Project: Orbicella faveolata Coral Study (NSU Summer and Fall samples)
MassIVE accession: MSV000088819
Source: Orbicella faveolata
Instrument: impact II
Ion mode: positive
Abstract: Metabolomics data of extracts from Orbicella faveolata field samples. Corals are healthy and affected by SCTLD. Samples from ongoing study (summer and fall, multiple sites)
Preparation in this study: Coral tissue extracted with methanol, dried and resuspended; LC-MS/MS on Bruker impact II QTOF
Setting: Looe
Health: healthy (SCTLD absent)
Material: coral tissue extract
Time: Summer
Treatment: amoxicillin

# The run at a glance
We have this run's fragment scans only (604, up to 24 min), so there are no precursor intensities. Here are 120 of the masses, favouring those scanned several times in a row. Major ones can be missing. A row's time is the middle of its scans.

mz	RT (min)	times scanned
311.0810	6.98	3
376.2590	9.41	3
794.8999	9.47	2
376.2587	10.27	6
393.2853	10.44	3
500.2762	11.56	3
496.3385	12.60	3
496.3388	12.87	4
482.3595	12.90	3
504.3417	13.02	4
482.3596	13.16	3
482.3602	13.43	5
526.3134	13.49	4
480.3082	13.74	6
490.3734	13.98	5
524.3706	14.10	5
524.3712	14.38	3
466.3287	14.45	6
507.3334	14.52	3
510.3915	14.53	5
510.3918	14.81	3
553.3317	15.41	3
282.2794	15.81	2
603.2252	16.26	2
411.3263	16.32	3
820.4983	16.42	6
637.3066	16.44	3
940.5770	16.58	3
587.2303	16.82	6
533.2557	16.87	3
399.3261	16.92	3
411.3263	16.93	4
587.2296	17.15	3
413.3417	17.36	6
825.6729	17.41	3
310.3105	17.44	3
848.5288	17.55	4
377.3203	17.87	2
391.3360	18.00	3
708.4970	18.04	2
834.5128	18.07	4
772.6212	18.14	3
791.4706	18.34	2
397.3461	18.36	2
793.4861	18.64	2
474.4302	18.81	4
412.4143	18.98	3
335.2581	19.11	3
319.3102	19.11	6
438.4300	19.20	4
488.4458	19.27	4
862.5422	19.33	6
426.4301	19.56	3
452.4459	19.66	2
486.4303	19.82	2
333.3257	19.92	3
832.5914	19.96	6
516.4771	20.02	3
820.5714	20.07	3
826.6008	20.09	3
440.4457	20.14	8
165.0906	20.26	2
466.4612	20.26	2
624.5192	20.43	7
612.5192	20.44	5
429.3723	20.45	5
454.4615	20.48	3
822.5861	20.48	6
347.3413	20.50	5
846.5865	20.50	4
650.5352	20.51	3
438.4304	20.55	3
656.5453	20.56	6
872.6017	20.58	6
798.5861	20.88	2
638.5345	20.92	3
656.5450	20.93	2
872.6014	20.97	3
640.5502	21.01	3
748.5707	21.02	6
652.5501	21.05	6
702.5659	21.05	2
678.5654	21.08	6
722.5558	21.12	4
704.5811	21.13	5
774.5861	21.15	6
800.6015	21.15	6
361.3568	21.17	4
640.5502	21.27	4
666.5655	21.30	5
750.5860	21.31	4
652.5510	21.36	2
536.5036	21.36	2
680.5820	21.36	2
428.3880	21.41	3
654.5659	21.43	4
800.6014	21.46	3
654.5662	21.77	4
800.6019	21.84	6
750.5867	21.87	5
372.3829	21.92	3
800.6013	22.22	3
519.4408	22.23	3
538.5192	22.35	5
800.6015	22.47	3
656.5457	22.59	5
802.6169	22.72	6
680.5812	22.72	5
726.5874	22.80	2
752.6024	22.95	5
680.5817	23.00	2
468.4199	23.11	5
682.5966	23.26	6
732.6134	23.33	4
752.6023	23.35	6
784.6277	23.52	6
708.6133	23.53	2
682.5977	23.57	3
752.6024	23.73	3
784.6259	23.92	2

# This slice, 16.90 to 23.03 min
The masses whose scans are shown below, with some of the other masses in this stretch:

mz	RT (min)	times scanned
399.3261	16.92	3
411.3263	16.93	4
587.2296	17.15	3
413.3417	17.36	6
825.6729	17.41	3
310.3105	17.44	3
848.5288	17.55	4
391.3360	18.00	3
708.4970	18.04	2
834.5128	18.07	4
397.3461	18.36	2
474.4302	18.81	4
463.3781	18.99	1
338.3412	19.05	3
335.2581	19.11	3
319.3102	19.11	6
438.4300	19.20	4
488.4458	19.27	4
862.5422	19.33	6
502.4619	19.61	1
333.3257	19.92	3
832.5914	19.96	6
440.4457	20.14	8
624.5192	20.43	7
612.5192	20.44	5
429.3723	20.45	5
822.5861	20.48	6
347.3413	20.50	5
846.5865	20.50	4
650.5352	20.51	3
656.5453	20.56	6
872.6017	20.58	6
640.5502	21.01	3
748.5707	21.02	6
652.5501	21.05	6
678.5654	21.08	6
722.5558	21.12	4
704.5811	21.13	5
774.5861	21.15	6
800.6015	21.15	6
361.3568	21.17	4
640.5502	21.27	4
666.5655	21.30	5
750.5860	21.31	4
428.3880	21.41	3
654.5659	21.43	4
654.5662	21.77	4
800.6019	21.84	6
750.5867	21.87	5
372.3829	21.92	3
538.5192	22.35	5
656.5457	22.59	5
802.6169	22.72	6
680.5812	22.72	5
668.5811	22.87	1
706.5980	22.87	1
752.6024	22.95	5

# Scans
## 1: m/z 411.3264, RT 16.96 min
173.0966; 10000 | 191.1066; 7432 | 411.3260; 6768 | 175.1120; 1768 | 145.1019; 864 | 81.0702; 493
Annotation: Composition C28H43O2+; not identified further.
Structure candidates, most likely first: Ergosterol peroxide, CC(C)C(C)C=CC(C)C1CCC2C1(C)CCC1C23C=CC2(CC(O)CCC12C)OO3 as [M+H-H2O]+ 0.26 | C=C(CCC(C)C1CCC2C3=C(CCC21C)C1(C)CCC(O)CC1=CC3=O)C(C)C as [M+H]+ (in silico) 0.12 | other 0.62
Peak assignments: m/z 81.0702 C6H9+ | m/z 145.1019 C11H13+ | m/z 173.0966 C12H13O+ | m/z 175.1120 C12H15O+ | m/z 191.1066 C12H15O2+ | m/z 411.3260 precursor

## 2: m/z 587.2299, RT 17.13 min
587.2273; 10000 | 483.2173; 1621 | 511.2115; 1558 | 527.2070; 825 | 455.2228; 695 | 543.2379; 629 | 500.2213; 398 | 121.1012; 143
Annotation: Tentative composition C35H31N4O5+. This scan alone may not settle the call.
Structure candidates for C35H30N4O5 [M+H]+, most likely first: C=CC1=C(C)c2cc3[nH]c(c(C=CC(=O)O)c3C)c3c4nc(cc5[nH]c(cc1n2)c(C)c5C=C)C(C)=C4C(=O)C3C(=O)OC 0.27 | other 0.73
Peak assignments: m/z 121.1012 C9H13+ | m/z 511.2115 C33H27N4O2+ (C2H4O3 lost) | m/z 527.2070 C33H27N4O3+ (C2H4O2 lost) | m/z 543.2379 C34H31N4O3+ (CO2 lost) | m/z 587.2273 precursor

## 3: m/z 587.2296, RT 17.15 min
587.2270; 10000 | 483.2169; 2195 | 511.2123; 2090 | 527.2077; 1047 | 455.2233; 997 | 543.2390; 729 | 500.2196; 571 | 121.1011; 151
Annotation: Tentative composition C35H31N4O5+. This scan alone may not settle the call.
Structure candidates for C35H30N4O5 [M+H]+, most likely first: C=CC1=C(C)c2cc3[nH]c(c(C=CC(=O)O)c3C)c3c4nc(cc5[nH]c(cc1n2)c(C)c5C=C)C(C)=C4C(=O)C3C(=O)OC 0.27 | other 0.73
Peak assignments: m/z 121.1011 C9H13+ | m/z 511.2123 C33H27N4O2+ (C2H4O3 lost) | m/z 527.2077 C33H27N4O3+ (C2H4O2 lost) | m/z 543.2390 C34H31N4O3+ (CO2 lost) | m/z 587.2270 precursor

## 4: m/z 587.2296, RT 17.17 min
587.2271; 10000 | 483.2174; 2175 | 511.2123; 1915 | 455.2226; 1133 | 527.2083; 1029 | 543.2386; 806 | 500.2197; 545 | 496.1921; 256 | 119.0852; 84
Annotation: Tentative composition C35H31N4O5+. This scan alone may not settle the call.
Structure candidates for C35H30N4O5 [M+H]+, most likely first: C=CC1=C(C)c2cc3[nH]c(c(C=CC(=O)O)c3C)c3c4nc(cc5[nH]c(cc1n2)c(C)c5C=C)C(C)=C4C(=O)C3C(=O)OC 0.27 | other 0.73
Peak assignments: m/z 496.1921 C34H26NO3+ (CH5N3O2 lost) | m/z 511.2123 C33H27N4O2+ (C2H4O3 lost) | m/z 527.2083 C33H27N4O3+ (C2H4O2 lost) | m/z 543.2386 C34H31N4O3+ (CO2 lost) | m/z 587.2271 precursor

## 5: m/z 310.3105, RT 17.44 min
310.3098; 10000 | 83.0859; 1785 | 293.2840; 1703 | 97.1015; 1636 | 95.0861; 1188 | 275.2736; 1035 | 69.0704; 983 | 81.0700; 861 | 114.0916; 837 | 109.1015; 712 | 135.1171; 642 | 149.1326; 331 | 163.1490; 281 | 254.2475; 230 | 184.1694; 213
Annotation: A weak lead: FA 20:1 amide, C20H39NO, [M+H]+.
Peak assignments: m/z 69.0704 C5H9+ | m/z 81.0700 C6H9+ | m/z 83.0859 C6H11+ | m/z 95.0861 C7H11+ | m/z 97.1015 C7H13+ | m/z 109.1015 C8H13+ | m/z 114.0916 C6H12NO+ | m/z 135.1171 C10H15+ | m/z 149.1326 C11H17+ | m/z 163.1490 C12H19+ | m/z 184.1694 C11H22NO+ | m/z 254.2475 C16H32NO+ (C4H8 lost) | m/z 275.2736 C20H35+ (H2O + NH3 lost) | m/z 293.2840 C20H37O+ (NH3 lost) | m/z 310.3098 precursor

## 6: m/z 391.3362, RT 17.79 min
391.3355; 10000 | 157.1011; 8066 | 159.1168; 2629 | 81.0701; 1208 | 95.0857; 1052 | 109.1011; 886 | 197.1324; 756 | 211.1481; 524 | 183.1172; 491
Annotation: Tentative composition C29H43+. This ion alone may not settle the call.
Peak assignments: m/z 81.0701 C6H9+ | m/z 95.0857 C7H11+ | m/z 109.1011 C8H13+ | m/z 157.1011 C12H13+ | m/z 159.1168 C12H15+ | m/z 183.1172 C14H15+ | m/z 197.1324 C15H17+ | m/z 211.1481 C16H19+ | m/z 391.3355 precursor

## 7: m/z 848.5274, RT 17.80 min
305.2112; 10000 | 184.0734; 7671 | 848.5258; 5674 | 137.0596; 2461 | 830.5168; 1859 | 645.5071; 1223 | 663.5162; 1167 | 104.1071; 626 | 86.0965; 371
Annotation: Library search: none. No formula scored well. Neutral losses: H2O to 830.5168. Small ions: 104.1071 C5H14NO+.

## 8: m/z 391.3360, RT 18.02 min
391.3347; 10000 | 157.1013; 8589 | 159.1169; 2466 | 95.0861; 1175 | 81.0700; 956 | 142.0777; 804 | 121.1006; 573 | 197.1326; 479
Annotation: Tentative composition C29H43+. This ion alone may not settle the call.
Peak assignments: m/z 81.0700 C6H9+ | m/z 95.0861 C7H11+ | m/z 121.1006 C9H13+ | m/z 157.1013 C12H13+ | m/z 159.1169 C12H15+ | m/z 197.1326 C15H17+ | m/z 391.3347 precursor

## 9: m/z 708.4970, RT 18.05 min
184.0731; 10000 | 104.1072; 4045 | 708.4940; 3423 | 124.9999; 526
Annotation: A weak lead: LPC 32:6, C40H70NO7P, [M+H]+.
Peak assignments: m/z 104.1072 C5H14NO+ | m/z 124.9999 C2H6O4P+ | m/z 184.0731 C5H15NO4P+ | m/z 708.4940 precursor

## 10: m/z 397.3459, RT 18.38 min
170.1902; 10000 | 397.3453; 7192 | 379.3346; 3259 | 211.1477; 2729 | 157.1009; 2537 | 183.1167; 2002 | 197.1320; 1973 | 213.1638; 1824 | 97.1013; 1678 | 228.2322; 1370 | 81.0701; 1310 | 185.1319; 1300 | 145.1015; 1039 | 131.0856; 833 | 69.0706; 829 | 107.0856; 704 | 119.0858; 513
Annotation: Tentative composition C28H45O+.
Peak assignments: m/z 69.0706 C5H9+ | m/z 81.0701 C6H9+ | m/z 97.1013 C7H13+ | m/z 107.0856 C8H11+ | m/z 119.0858 C9H11+ | m/z 131.0856 C10H11+ | m/z 145.1015 C11H13+ | m/z 157.1009 C12H13+ | m/z 183.1167 C14H15+ | m/z 185.1319 C14H17+ | m/z 197.1320 C15H17+ | m/z 211.1477 C16H19+ | m/z 213.1638 C16H21+ | m/z 379.3346 C28H43+ (H2O lost) | m/z 397.3453 precursor

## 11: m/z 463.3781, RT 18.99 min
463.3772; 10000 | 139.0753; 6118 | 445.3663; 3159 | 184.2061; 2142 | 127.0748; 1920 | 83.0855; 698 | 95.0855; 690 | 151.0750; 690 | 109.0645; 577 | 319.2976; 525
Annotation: Tentative composition C29H51O4+.
Structure candidates for C29H50O4 [M+H]+, most likely first: Alpha-Tocospiro A, CC(=O)C1(O)C(C)=C(C)C(=O)C12CCC(C)(CCCC(C)CCCC(C)CCCC(C)C)O2 0.23 | CC(=O)C12OC(C)(CCCC(C)CCCC(C)CCCC(C)C)CCC1(O)C(=O)C(C)=C2C 0.07 | CC1=C(C)C(=O)C2(C)OC(C)(CCCC(C)CCCC(C)CCCC(C)C)CCC2(O)C1=O 0.05 | CC1=C(C)C(=O)C2(CCC(C)(O)CCCC(C)CCCC(C)CCCC(C)C)OC2(C)C1=O 0.05 | CC1=C(C)C(=O)C2(CCC(C)(CCCC(C)CCCC(C)CCCC(C)C)O2)C(C)(O)C1=O 0.05 | other 0.55
Peak assignments: m/z 83.0855 C6H11+ | m/z 95.0855 C7H11+ | m/z 109.0645 C7H9O+ | m/z 127.0748 C7H11O2+ | m/z 139.0753 C8H11O2+ | m/z 151.0750 C9H11O2+ | m/z 445.3663 C29H49O3+ (H2O lost) | m/z 463.3772 precursor

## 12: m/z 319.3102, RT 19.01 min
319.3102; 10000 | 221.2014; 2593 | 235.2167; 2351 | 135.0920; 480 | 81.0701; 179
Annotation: Tentative composition C21H39N2+.
Peak assignments: m/z 81.0701 C6H9+ | m/z 135.0920 C8H11N2+ | m/z 221.2014 C14H25N2+ (C7H14 lost) | m/z 235.2167 C15H27N2+ (C6H12 lost) | m/z 319.3102 precursor

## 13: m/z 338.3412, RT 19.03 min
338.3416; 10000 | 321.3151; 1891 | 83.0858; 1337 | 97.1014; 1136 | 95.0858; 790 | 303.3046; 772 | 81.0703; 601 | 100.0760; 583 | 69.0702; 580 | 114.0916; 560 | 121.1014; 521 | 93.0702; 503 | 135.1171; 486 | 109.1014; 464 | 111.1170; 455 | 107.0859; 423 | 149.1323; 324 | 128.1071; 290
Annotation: Ion C22H44NO+, likely [M+H]+ of C22H43NO; structure open. Likely class: Fatty Acyls.
Peak assignments: m/z 69.0702 C5H9+ | m/z 81.0703 C6H9+ | m/z 83.0858 C6H11+ | m/z 93.0702 C7H9+ | m/z 95.0858 C7H11+ | m/z 97.1014 C7H13+ | m/z 100.0760 C5H10NO+ | m/z 107.0859 C8H11+ | m/z 109.1014 C8H13+ | m/z 111.1170 C8H15+ | m/z 114.0916 C6H12NO+ | m/z 121.1014 C9H13+ | m/z 128.1071 C7H14NO+ | m/z 135.1171 C10H15+ | m/z 149.1323 C11H17+ | m/z 303.3046 C22H39+ (H2O + NH3 lost) | m/z 321.3151 C22H41O+ (NH3 lost) | m/z 338.3416 precursor

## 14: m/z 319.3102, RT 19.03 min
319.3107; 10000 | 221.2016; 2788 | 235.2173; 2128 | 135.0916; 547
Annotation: Tentative composition C21H39N2+.
Peak assignments: m/z 135.0916 C8H11N2+ | m/z 221.2016 C14H25N2+ (C7H14 lost) | m/z 235.2173 C15H27N2+ (C6H12 lost) | m/z 319.3107 precursor

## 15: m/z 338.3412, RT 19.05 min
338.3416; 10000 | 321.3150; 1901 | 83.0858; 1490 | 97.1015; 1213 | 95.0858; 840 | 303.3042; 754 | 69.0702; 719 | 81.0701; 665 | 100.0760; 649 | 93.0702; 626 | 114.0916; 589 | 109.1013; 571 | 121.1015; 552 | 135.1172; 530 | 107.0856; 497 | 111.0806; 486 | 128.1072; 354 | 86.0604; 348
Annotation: Ion C22H44NO+, likely [M+H]+ of C22H43NO; structure open.
Peak assignments: m/z 69.0702 C5H9+ | m/z 81.0701 C6H9+ | m/z 83.0858 C6H11+ | m/z 86.0604 C4H8NO+ | m/z 93.0702 C7H9+ | m/z 95.0858 C7H11+ | m/z 97.1015 C7H13+ | m/z 100.0760 C5H10NO+ | m/z 107.0856 C8H11+ | m/z 109.1013 C8H13+ | m/z 111.0806 C7H11O+ | m/z 114.0916 C6H12NO+ | m/z 121.1015 C9H13+ | m/z 128.1072 C7H14NO+ | m/z 135.1172 C10H15+ | m/z 303.3042 C22H39+ (H2O + NH3 lost) | m/z 321.3150 C22H41O+ (NH3 lost) | m/z 338.3416 precursor

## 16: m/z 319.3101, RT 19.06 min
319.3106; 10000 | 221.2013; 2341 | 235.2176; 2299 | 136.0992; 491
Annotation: Ion C21H39N2+, likely [M+H]+ of C21H38N2; structure open.
Peak assignments: m/z 136.0992 C8H12N2+• | m/z 221.2013 C14H25N2+ (C7H14 lost) | m/z 235.2176 C15H27N2+ (C6H12 lost) | m/z 319.3106 precursor

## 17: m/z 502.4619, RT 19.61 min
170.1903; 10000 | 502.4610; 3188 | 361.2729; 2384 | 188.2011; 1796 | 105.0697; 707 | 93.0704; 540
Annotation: Tentative composition C33H60NO2+.
Peak assignments: m/z 93.0704 C7H9+ | m/z 105.0697 C8H9+ | m/z 170.1903 C11H24N+ | m/z 188.2011 C11H26NO+ | m/z 502.4610 precursor

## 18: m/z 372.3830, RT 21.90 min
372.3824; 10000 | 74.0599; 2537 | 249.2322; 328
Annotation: Tentative composition C23H50NO2+.
Peak assignments: m/z 74.0599 C3H8NO+ | m/z 372.3824 precursor

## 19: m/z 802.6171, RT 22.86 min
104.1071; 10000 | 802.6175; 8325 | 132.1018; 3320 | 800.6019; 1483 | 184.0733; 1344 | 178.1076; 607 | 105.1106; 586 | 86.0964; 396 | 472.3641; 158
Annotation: Ion C48H84NO8+, likely [M+H]+ of C48H83NO8; structure open.
Peak assignments: m/z 104.1071 C5H14NO+ | m/z 132.1018 C6H14NO2+ | m/z 178.1076 C7H16NO4+ | m/z 802.6175 precursor

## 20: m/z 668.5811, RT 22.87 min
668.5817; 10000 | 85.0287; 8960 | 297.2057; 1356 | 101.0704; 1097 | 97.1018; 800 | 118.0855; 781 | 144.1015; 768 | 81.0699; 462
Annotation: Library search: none. No formula scored well. Small ions: 118.0855 C5H12NO2+, 101.0704 C4H9N2O+, 97.1018 C7H13+, 85.0287 C4H5O2+, 81.0699 C6H9+.

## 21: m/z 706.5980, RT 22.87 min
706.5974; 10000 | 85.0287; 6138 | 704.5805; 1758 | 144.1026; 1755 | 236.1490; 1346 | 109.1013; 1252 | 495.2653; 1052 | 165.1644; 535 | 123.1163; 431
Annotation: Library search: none. Candidate ion formulas, none certain: C43H80NO6+, score 0.74. Under C43H80NO6+: assigned ions: 236.1490 C10H22NO5+, 165.1644 C12H21+, 123.1163 C9H15+, 109.1013 C8H13+, 85.0287 C4H5O2+.

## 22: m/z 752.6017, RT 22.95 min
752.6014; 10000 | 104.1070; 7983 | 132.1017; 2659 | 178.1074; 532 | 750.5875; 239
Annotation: Tentative composition C44H82NO8+.
Peak assignments: m/z 104.1070 C5H14NO+ | m/z 132.1017 C6H14NO2+ | m/z 178.1074 C7H16NO4+ | m/z 752.6014 precursor

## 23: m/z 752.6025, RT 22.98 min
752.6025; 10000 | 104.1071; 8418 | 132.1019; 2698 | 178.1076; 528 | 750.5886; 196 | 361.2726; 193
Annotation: Tentative composition C44H82NO8+.
Peak assignments: m/z 104.1071 C5H14NO+ | m/z 132.1019 C6H14NO2+ | m/z 178.1076 C7H16NO4+ | m/z 752.6025 precursor

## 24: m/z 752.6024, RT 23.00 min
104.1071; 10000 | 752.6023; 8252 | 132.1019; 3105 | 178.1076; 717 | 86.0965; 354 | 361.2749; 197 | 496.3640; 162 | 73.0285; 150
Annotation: Tentative composition C44H82NO8+.
Peak assignments: m/z 104.1071 C5H14NO+ | m/z 132.1019 C6H14NO2+ | m/z 178.1076 C7H16NO4+ | m/z 752.6023 precursor

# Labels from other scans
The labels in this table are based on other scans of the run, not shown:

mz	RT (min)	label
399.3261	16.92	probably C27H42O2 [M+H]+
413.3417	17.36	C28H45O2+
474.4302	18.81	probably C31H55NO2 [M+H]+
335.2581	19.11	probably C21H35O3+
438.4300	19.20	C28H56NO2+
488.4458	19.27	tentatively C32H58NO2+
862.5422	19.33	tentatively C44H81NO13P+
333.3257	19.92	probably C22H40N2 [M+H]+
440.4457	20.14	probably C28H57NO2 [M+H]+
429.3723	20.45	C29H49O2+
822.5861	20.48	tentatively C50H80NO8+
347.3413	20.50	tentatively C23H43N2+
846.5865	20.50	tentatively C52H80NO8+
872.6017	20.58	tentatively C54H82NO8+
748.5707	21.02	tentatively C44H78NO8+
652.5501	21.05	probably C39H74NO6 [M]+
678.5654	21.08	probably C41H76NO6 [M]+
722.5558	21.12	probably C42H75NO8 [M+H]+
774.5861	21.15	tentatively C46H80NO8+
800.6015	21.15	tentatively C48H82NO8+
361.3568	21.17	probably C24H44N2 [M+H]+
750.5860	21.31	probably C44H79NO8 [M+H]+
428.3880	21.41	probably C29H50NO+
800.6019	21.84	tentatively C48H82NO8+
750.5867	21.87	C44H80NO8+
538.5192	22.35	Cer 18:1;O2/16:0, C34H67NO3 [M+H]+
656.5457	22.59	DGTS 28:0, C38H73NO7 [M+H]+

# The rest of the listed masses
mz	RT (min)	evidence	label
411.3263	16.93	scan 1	C28H43O2+
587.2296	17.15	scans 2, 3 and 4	tentatively C35H31N4O5+
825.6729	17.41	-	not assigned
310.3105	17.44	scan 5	tentatively FA 20:1 amide, C20H39NO [M+H]+
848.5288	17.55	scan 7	not assigned
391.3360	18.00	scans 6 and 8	tentatively C29H43+
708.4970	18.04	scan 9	tentatively LPC 32:6, C40H70NO7P [M+H]+
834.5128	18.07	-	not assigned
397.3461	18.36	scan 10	tentatively C28H45O+
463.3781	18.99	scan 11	tentatively C29H51O4+
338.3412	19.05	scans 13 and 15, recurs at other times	probably C22H43NO [M+H]+ (perhaps background, or a peak's tail)
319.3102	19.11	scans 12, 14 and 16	probably C21H38N2 [M+H]+
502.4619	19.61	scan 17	tentatively C33H60NO2+
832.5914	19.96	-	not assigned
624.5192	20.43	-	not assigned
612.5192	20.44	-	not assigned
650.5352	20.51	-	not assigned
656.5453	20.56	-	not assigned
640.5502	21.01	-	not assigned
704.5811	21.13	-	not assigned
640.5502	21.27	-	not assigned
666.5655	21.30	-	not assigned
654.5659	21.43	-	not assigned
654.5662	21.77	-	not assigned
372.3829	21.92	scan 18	tentatively C23H50NO2+
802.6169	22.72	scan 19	probably C48H83NO8 [M+H]+
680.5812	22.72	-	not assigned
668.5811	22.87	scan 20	not assigned
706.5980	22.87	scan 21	not assigned
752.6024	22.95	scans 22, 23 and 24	tentatively C44H82NO8+